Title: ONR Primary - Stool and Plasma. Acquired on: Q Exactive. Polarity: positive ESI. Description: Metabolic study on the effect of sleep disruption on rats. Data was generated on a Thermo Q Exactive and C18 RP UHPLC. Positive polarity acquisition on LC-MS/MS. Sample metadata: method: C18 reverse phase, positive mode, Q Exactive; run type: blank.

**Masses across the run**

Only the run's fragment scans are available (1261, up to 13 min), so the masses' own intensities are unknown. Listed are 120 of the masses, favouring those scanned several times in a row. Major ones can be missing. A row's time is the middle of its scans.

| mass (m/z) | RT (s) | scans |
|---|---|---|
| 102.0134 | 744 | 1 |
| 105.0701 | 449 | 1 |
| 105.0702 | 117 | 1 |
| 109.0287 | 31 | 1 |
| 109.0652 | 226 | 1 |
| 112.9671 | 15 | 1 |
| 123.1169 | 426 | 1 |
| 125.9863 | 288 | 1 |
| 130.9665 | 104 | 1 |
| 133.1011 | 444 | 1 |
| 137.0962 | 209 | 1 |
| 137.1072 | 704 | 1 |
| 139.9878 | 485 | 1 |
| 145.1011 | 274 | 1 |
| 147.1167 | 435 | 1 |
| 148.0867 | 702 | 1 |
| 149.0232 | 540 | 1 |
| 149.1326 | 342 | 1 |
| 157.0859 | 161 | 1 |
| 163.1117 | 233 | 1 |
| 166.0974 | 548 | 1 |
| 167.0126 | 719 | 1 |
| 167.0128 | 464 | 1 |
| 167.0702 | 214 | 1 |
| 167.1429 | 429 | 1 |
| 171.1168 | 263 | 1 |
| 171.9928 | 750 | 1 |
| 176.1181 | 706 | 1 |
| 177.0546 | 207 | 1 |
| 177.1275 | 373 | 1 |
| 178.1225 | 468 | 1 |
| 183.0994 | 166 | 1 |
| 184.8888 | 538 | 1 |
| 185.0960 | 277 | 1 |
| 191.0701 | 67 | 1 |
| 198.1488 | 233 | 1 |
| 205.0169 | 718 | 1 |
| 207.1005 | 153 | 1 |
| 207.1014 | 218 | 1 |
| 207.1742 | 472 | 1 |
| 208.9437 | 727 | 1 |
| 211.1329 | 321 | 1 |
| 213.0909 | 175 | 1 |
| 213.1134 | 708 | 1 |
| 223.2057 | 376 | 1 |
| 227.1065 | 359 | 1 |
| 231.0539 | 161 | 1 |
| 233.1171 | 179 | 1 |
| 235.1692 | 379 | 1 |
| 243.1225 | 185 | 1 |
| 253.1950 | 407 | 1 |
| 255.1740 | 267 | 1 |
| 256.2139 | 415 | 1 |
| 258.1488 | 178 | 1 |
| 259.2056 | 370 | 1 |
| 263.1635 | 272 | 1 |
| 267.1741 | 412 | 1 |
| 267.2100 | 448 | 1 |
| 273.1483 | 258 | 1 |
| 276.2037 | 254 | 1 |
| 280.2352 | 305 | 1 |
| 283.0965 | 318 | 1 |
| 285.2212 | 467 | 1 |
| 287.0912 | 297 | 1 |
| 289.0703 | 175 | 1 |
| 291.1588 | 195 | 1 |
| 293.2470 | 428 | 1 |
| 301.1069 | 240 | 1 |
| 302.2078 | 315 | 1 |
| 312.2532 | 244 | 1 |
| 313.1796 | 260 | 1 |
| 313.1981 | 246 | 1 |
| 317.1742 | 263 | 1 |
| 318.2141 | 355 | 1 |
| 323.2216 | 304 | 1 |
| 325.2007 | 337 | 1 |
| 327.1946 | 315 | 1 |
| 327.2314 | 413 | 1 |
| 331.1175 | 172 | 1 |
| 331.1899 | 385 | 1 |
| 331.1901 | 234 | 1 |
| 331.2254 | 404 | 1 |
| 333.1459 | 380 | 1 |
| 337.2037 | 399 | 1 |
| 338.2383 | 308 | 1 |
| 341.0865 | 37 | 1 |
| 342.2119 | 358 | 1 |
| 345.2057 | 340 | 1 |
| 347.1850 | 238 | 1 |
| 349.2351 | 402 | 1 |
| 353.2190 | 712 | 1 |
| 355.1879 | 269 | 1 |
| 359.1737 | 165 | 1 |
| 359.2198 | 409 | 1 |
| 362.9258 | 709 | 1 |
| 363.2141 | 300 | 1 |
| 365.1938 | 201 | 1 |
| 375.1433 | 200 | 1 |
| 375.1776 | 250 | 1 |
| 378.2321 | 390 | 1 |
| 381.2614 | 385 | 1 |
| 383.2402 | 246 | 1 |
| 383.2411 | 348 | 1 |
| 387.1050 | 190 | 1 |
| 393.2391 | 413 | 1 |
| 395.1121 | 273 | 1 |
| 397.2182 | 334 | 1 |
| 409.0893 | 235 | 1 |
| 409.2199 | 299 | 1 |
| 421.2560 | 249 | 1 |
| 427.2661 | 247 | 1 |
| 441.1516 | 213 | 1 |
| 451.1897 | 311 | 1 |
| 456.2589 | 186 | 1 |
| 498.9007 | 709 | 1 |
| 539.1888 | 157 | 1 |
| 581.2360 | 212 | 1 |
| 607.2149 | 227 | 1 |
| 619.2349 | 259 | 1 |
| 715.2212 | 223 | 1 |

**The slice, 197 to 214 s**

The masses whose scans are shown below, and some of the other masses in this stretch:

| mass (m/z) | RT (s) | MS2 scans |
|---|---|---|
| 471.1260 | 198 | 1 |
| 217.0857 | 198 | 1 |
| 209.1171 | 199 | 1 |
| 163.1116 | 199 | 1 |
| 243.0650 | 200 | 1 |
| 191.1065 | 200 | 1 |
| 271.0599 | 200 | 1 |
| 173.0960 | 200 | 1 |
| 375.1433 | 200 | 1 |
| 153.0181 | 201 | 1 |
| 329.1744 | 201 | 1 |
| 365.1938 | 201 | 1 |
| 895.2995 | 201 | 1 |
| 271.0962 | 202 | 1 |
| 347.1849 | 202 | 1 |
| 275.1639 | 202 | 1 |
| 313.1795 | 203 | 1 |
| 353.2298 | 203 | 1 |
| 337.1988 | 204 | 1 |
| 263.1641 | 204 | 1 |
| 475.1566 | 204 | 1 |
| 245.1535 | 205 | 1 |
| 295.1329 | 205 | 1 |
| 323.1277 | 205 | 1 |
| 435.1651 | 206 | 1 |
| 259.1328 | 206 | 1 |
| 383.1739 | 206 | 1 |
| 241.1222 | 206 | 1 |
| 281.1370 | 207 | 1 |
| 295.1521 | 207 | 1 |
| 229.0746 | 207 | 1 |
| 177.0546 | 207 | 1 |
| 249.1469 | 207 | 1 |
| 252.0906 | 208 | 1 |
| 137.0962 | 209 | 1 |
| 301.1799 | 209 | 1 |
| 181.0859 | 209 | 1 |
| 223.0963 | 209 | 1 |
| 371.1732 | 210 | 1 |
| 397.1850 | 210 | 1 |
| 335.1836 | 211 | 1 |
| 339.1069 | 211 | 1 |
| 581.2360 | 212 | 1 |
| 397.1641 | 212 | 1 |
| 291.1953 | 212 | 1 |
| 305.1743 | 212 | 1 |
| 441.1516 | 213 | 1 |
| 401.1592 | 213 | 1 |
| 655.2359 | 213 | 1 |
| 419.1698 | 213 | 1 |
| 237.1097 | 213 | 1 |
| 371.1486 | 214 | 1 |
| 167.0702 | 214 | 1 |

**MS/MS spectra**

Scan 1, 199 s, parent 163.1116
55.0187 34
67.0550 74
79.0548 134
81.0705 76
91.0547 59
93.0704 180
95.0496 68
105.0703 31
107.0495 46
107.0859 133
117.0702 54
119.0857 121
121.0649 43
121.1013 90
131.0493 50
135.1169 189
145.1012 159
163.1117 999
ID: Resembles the [M+H-2H2O]+ spectrum of Dihydrojasmonic Acid (CCCCCC1C(=O)CCC1CC(=O)O, m/z 177.1274); the precursor differs by -CH2. 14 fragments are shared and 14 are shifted. Ion formula C11H15O+. Treat the relationship as a lead only.
Annotated peaks: 163.1117 precursor; 145.1012 C11H13+ loss of H2O; 135.1169 C10H15+ loss of CO; 121.1013 C9H13+ loss of C2H2O; 121.0649 C8H9O+ loss of C3H6; 119.0857 C9H11+ loss of C2H4O; 117.0702 C9H9+ loss of C2H6O; 107.0859 C8H11+ loss of C3H4O; 107.0495 C7H7O+ loss of C4H8; 105.0703 C8H9+ loss of C3H6O; 95.0496 C6H7O+ loss of C5H8; 93.0704 C7H9+ loss of C4H6O; 91.0547 C7H7+ loss of C4H8O; 81.0705 C6H9+ loss of C5H6O; 79.0548 C6H7+ loss of C5H8O; 67.0550 C5H7+ loss of C6H8O; 55.0187 C3H3O+

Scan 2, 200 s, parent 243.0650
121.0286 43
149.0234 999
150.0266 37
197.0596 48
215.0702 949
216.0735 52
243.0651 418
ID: The ion is C14H11O4+. (p = 1.00).
Annotated peaks: 243.0651 precursor; 215.0702 C13H11O3+ loss of CO; 197.0596 C13H9O2+ loss of CH2O2; 149.0234 C8H5O3+ loss of C6H6O; 121.0286 C7H5O2+

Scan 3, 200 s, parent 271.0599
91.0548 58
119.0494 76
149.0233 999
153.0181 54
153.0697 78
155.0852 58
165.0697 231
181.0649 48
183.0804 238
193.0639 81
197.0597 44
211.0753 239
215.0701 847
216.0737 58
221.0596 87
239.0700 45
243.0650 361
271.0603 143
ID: The ion is C15H11O5+. (p = 1.00).
Annotated peaks: 271.0603 precursor; 243.0650 C14H11O4+ loss of CO; 215.0701 C13H11O3+ loss of C2O2; 197.0597 C13H9O2+ loss of C2H2O3; 183.0804 C13H11O+ loss of C2O4; 181.0649 C13H9O+ loss of C2H2O4; 165.0697 C13H9+; 155.0852 C12H11+; 153.0697 C12H9+; 153.0181 C7H5O4+; 149.0233 C8H5O3+; 119.0494 C8H7O+; 91.0548 C7H7+

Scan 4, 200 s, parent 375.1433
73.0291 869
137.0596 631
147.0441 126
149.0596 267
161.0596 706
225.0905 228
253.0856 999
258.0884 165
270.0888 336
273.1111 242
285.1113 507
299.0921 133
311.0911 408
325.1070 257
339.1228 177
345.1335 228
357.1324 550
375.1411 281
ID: [M+H]+ of C20H22O7; a weak lead is COc1cc(C2Oc3c(OC)cc(C(=O)CCO)cc3C2CO)ccc1O or something close to it. (p = 0.50).
Annotated peaks: 375.1411 precursor; 345.1335 C19H21O6+ loss of CH2O; 339.1228 C20H19O5+ loss of 2 H2O; 325.1070 C19H17O5+; 299.0921 C17H15O5+ loss of C3H8O2; 270.0888 C16H14O4+•; 258.0884 C15H14O4+•; 253.0856 C16H13O3+; 161.0596 C10H9O2+; 149.0596 C9H9O2+; 147.0441 C9H7O2+; 137.0596 C8H9O2+; 73.0291 C3H5O2+
Chance of each structure for C20H22O7 [M+H]+: COc1cc(C2Oc3c(OC)cc(C(=O)CCO)cc3C2CO)ccc1O (0.36); not listed (0.64)

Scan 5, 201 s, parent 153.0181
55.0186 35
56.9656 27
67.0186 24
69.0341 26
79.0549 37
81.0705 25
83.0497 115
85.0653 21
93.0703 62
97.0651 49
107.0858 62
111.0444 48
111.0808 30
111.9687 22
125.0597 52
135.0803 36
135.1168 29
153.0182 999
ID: Ion formula probably C7H5O4+. This spectrum alone may not be enough to confirm it.

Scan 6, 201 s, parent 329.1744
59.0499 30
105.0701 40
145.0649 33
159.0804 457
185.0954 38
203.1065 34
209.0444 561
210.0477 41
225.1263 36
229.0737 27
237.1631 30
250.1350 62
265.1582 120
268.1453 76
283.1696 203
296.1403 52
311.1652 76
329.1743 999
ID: The ion is C20H25O4+. This scan alone may not settle the call. (p = 0.97).
Annotated peaks: 329.1743 precursor; 311.1652 C20H23O3+ loss of H2O; 283.1696 C19H23O2+ loss of CH2O2; 250.1350 C18H18O+•; 203.1065 C13H15O2+; 159.0804 C11H11O+; 145.0649 C10H9O+; 105.0701 C8H9+; 59.0499 C3H7O+

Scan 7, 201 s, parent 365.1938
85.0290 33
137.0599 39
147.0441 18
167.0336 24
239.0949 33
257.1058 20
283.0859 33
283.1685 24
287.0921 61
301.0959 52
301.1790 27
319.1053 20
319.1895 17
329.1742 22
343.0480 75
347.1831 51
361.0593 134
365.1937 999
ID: Ion formula probably C18H30NaO6+.

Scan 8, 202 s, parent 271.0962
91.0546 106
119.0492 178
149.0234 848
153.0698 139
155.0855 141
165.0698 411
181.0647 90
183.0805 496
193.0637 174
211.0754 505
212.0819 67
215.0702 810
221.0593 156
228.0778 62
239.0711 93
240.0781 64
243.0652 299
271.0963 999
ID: Likely formula C16H14O4 ([M+H]+, ion C16H15O4+). This scan alone may not settle the call. (p = 0.79).
Annotated peaks: 271.0963 precursor; 243.0652 C14H11O4+ loss of C2H4; 239.0711 C15H11O3+ loss of CH4O; 221.0593 C15H9O2+; 215.0702 C13H11O3+ loss of C3H4O; 211.0754 C14H11O2+ loss of C2H4O2; 183.0805 C13H11O+ loss of C3H4O3; 181.0647 C13H9O+ loss of C3H6O3; 165.0698 C13H9+; 155.0855 C12H11+; 153.0698 C12H9+; 149.0234 C8H5O3+; 119.0492 C8H7O+; 91.0546 C7H7+
Chance of each structure for C16H14O4 [M+H]+: COc1cc(C=Cc2ccc(O)c(C=O)c2)ccc1O (0.10); COc1cc(C=Cc2ccc(O)cc2)cc(C=O)c1O (in silico) (0.04); not listed (0.86)

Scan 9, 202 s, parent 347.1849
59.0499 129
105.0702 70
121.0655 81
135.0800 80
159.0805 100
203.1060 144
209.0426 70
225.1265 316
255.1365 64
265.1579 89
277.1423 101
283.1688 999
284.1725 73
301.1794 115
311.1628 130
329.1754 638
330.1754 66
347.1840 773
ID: Mass differences fit H2O to 329.1754, CH2O2 to 301.1794, CH2O2 + H2O to 283.1688. Low-mass fragments fit 121.0655 C8H9O+, 105.0702 C8H9+.

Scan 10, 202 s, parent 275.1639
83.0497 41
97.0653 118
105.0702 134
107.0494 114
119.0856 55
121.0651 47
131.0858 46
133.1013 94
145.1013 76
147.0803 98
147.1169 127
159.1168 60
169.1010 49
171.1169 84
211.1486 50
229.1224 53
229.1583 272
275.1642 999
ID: [M+H]+ of C17H22O3; a weak lead is CC12CCCC3(OC1=O)C2CC=C1CC(=O)CCC13C or something close to it. (p = 0.50).
Annotated peaks: 275.1642 precursor; 229.1583 C16H21O+ loss of CH2O2; 229.1224 C15H17O2+ loss of C2H6O; 211.1486 C16H19+ loss of CH2O2 + H2O; 171.1169 C13H15+; 169.1010 C13H13+; 159.1168 C12H15+; 147.1169 C11H15+; 147.0803 C10H11O+; 145.1013 C11H13+; 133.1013 C10H13+; 131.0858 C10H11+; 121.0651 C8H9O+; 119.0856 C9H11+; 107.0494 C7H7O+; 105.0702 C8H9+; 97.0653 C6H9O+; 83.0497 C5H7O+
Chance of each structure for C17H22O3 [M+H]+: CC12CCCC3(OC1=O)C2CC=C1CC(=O)CCC13C (0.19); CC1(C(=O)O)CCCC2(C)C3=CC(=O)CCC3=CCC12 (0.07); CC12CCC(=O)C=C1CCC1C2=CCCC1(C)C(=O)O (0.06); CC1C(=O)CCC2(C)C1=CCC1(C(=O)O)CCCC=C21 (0.05); not listed (0.63)

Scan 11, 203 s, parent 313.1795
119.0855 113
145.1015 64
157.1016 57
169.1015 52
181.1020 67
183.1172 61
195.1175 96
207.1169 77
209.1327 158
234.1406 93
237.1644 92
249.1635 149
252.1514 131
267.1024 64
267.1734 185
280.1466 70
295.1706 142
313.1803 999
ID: The ion is C20H25O3+. (p = 1.00).
Annotated peaks: 313.1803 precursor; 295.1706 C20H23O2+ loss of H2O; 280.1466 C19H20O2+•; 252.1514 C18H20O+•; 249.1635 C19H21+ loss of CH2O2 + H2O; 237.1644 C18H21+ loss of C2H4O3; 234.1406 C18H18+•; 209.1327 C16H17+; 207.1169 C16H15+; 195.1175 C15H15+; 183.1172 C14H15+; 181.1020 C14H13+; 169.1015 C13H13+; 157.1016 C12H13+; 145.1015 C11H13+; 119.0855 C9H11+

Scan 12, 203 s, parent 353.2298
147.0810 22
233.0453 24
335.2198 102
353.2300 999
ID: Ion formula probably C18H34NaO5+. (p = 0.68).
Annotated peaks: 353.2300 precursor; 335.2198 C18H32NaO4+ loss of H2O; 147.0810 C10H11O+

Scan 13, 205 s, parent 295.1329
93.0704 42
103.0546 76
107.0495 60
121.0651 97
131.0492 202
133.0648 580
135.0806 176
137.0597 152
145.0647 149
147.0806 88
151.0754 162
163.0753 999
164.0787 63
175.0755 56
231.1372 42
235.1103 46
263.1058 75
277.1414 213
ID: The ion is C19H19O3+. (p = 0.99).
Annotated peaks: 175.0755 C11H11O2+; 163.0753 C10H11O2+; 151.0754 C9H11O2+; 147.0806 C10H11O+; 145.0647 C10H9O+; 137.0597 C8H9O2+; 135.0806 C9H11O+; 133.0648 C9H9O+; 131.0492 C9H7O+; 121.0651 C8H9O+; 107.0495 C7H7O+; 103.0546 C8H7+; 93.0704 C7H9+

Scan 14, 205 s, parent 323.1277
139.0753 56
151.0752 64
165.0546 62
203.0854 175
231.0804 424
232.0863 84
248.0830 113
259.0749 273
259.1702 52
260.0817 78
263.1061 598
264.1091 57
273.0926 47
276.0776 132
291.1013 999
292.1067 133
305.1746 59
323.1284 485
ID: The ion is C20H19O4+. (p = 1.00).
Annotated peaks: 323.1284 precursor; 291.1013 C19H15O3+ loss of CH4O; 273.0926 C19H13O2+; 248.0830 C17H12O2+•; 231.0804 C17H11O+ loss of C3H8O3; 203.0854 C16H11+; 165.0546 C9H9O3+; 151.0752 C9H11O2+; 139.0753 C8H11O2+

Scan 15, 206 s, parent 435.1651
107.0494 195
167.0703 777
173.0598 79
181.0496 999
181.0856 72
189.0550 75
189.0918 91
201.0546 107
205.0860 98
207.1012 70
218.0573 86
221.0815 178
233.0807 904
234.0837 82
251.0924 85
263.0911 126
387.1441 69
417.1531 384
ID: Likely formula C22H26O9 ([M+H]+, ion C22H27O9+). (p = 0.97).
Annotated peaks: 387.1441 C21H23O7+ loss of CH4O2; 263.0911 C14H15O5+; 251.0924 C13H15O5+; 233.0807 C13H13O4+; 221.0815 C12H13O4+; 207.1012 C12H15O3+; 205.0860 C12H13O3+; 201.0546 C12H9O3+; 189.0918 C12H13O2+; 189.0550 C11H9O3+; 181.0856 C10H13O3+; 181.0496 C9H9O4+; 173.0598 C11H9O2+; 167.0703 C9H11O3+; 107.0494 C7H7O+
Chance of each structure for C22H26O9 [M+H]+: Ciwujiatone, COc1cc(C(=O)C2COC(c3cc(OC)c(O)c(OC)c3)C2CO)cc(OC)c1O (0.45); COc1cc(C2OCC3C2COC3(O)c2cc(OC)c(O)c(OC)c2)cc(OC)c1O (in silico) (0.03); not listed (0.52)

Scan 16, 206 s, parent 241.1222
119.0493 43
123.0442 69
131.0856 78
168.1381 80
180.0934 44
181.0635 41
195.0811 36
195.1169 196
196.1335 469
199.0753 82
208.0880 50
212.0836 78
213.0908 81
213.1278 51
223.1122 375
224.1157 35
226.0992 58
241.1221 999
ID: The ion is C16H17O2+. (p = 0.96).
Annotated peaks: 241.1221 precursor; 226.0992 C15H14O2+•; 223.1122 C16H15O+ loss of H2O; 213.1278 C15H17O+ loss of CO; 213.0908 C14H13O2+ loss of C2H4; 212.0836 C14H12O2+•; 208.0880 C15H12O+•; 199.0753 C13H11O2+ loss of C3H6; 195.1169 C15H15+ loss of CH2O2; 195.0811 C14H11O+ loss of C2H6O; 131.0856 C10H11+; 123.0442 C7H7O2+; 119.0493 C8H7O+

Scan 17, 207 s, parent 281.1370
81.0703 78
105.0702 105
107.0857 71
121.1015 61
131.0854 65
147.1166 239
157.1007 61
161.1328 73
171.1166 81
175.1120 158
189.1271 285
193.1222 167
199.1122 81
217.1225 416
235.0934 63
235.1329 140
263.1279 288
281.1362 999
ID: Mass differences fit H2O to 263.1279, CH2O2 to 235.1329, CH2O2 + H2O to 217.1225. Low-mass fragments fit 161.1328 C12H17+, 131.0854 C10H11+, 121.1015 C9H13+, 107.0857 C8H11+, 105.0702 C8H9+, 81.0703 C6H9+.

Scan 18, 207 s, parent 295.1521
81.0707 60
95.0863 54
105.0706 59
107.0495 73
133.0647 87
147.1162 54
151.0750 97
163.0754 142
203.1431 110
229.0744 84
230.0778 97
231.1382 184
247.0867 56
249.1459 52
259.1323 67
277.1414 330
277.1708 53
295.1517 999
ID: Mass differences fit H2O to 277.1414, 2 H2O to 259.1323. Low-mass fragments fit 133.0647 C9H9O+, 105.0706 C8H9+, 95.0863 C7H11+.

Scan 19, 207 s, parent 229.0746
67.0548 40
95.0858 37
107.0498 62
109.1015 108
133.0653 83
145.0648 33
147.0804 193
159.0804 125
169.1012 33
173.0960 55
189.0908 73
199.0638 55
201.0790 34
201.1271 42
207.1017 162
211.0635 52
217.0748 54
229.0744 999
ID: Mass differences fit H2O to 211.0635, CH2O to 199.0638. Low-mass fragments fit 159.0804 C11H11O+, 147.0804 C10H11O+, 109.1015 C8H13+, 107.0498 C7H7O+, 95.0858 C7H11+, 67.0548 C5H7+.

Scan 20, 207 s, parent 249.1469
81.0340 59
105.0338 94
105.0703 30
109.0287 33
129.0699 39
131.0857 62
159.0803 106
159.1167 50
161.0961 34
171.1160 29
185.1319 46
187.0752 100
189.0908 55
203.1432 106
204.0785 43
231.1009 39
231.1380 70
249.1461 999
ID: Mass differences fit H2O to 231.1380, CH2O2 + H2O to 185.1319. Low-mass fragments fit 159.1167 C12H15+, 131.0857 C10H11+, 129.0699 C10H9+, 109.0287 C6H5O2+, 81.0340 C5H5O+.

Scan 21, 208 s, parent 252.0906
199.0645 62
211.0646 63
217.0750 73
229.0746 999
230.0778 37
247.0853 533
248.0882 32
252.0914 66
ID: Reads as metal adduct ion. (p = 0.65)

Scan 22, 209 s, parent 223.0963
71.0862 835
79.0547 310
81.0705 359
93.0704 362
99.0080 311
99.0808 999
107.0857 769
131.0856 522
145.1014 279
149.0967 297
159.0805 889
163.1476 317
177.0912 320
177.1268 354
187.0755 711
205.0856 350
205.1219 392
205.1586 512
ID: Likely formula C12H14O4 ([M+H]+, ion C12H15O4+). (p = 0.82).
Annotated peaks: 205.0856 C12H13O3+ loss of H2O; 187.0755 C12H11O2+ loss of 2 H2O; 177.0912 C11H13O2+ loss of CH2O2; 159.0805 C11H11O+ loss of CH2O2 + H2O; 149.0967 C10H13O+ loss of C2H2O3; 145.1014 C11H13+ loss of CH2O4; 131.0856 C10H11+ loss of C2H4O4; 107.0857 C8H11+; 99.0808 C6H11O+; 99.0080 C4H3O3+; 93.0704 C7H9+; 81.0705 C6H9+; 79.0547 C6H7+; 71.0862 C5H11+

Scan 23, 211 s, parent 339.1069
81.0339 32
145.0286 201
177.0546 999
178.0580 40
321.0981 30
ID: The ion is C16H19O8+. (p = 1.00).
Annotated peaks: 177.0546 C10H9O3+; 145.0286 C9H5O2+

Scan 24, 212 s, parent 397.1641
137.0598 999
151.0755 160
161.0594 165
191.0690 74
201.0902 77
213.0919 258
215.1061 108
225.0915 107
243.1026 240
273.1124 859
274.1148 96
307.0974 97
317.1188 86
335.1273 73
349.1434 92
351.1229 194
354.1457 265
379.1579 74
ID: Mass differences fit C2H6O to 351.1229.

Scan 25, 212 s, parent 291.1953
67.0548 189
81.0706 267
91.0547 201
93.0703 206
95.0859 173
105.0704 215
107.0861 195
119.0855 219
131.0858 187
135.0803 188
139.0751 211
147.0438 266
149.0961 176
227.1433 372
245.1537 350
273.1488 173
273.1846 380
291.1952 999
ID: The ion is C18H27O3+. (p = 1.00).
Annotated peaks: 291.1952 precursor; 245.1537 C16H21O2+ loss of C2H6O; 227.1433 C16H19O+; 149.0961 C10H13O+; 147.0438 C9H7O2+; 139.0751 C8H11O2+; 135.0803 C9H11O+; 131.0858 C10H11+; 119.0855 C9H11+; 107.0861 C8H11+; 105.0704 C8H9+; 95.0859 C7H11+; 93.0703 C7H9+; 91.0547 C7H7+; 81.0706 C6H9+; 67.0548 C5H7+

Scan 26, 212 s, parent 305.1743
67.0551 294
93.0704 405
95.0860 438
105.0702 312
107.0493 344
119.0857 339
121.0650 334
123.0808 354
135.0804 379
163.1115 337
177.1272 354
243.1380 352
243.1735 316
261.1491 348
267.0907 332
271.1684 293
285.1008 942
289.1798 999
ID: Ion formula probably C18H25O4+. (p = 0.74).
Annotated peaks: 261.1491 C16H21O3+ loss of C2H4O; 243.1380 C16H19O2+ loss of C2H6O2; 177.1272 C12H17O+; 163.1115 C11H15O+; 135.0804 C9H11O+; 123.0808 C8H11O+; 121.0650 C8H9O+; 119.0857 C9H11+; 107.0493 C7H7O+; 105.0702 C8H9+; 95.0860 C7H11+; 93.0704 C7H9+; 67.0551 C5H7+

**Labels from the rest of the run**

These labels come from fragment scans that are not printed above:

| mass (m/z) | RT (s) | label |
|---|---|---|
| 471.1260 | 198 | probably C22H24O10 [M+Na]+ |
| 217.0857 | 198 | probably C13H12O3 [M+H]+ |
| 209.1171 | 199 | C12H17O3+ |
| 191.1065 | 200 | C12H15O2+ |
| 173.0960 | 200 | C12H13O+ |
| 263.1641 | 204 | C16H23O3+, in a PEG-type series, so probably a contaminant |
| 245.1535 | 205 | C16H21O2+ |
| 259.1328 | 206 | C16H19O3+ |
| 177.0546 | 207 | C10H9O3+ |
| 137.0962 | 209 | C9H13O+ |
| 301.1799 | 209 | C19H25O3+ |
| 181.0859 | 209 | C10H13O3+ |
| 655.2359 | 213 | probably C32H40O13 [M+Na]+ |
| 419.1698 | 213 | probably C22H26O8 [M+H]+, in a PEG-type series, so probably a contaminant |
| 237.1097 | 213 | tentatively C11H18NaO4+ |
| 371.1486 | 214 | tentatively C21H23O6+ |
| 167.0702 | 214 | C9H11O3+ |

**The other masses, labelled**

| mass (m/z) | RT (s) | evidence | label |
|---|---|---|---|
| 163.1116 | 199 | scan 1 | C11H15O+ |
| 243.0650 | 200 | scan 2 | C14H11O4+, in a PEG-type series, so probably a contaminant |
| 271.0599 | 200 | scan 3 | C15H11O5+ |
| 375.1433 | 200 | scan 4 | tentatively COc1cc(C2Oc3c(OC)cc(C(=O)CCO)cc3C2CO)ccc1O or an isomer, C20H22O7 [M+H]+, though it lies in a PEG-type series |
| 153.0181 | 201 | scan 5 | tentatively C7H5O4+ |
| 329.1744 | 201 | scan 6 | probably C20H25O4+ |
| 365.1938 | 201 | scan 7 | tentatively C18H30NaO6+ |
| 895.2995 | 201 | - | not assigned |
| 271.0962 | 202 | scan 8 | probably C16H14O4 [M+H]+ |
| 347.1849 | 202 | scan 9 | not assigned |
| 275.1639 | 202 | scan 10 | tentatively CC12CCCC3(OC1=O)C2CC=C1CC(=O)CCC13C or an isomer, C17H22O3 [M+H]+ |
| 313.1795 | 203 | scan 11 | C20H25O3+ |
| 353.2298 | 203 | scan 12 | tentatively C18H34NaO5+ |
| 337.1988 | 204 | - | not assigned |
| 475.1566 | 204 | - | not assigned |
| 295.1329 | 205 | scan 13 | C19H19O3+ |
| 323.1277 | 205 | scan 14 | C20H19O4+ |
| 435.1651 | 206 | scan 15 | probably C22H26O9 [M+H]+ |
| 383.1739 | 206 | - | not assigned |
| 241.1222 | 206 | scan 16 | C16H17O2+ |
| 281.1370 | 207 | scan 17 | not assigned |
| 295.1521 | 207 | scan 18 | not assigned |
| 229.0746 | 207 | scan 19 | not assigned |
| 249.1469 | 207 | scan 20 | not assigned |
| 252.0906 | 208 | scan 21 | probably a metal adduct ion |
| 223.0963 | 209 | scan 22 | probably C12H14O4 [M+H]+ |
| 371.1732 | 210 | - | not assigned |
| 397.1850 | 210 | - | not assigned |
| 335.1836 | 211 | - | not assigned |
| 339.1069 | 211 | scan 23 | C16H19O8+ |
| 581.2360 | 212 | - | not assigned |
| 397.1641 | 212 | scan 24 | not assigned |
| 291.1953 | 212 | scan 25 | C18H27O3+ |
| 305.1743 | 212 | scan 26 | tentatively C18H25O4+ |
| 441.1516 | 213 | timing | probably [M+Na]+ of the molecule that gives 419.1698 (C22H26O8), in a PEG-type series, so probably a contaminant |
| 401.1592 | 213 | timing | probably [M+H-H2O]+ of the molecule that gives 419.1698 (C22H26O8), in a PEG-type series, so probably a contaminant |

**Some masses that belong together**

- At 213 s, 3 masses probably come from one molecule, C22H26O8, in a PEG-type series, so probably a contaminant: 419.1698 [M+H]+, 441.1516 [M+Na]+ and 401.1592 [M+H-H2O]+.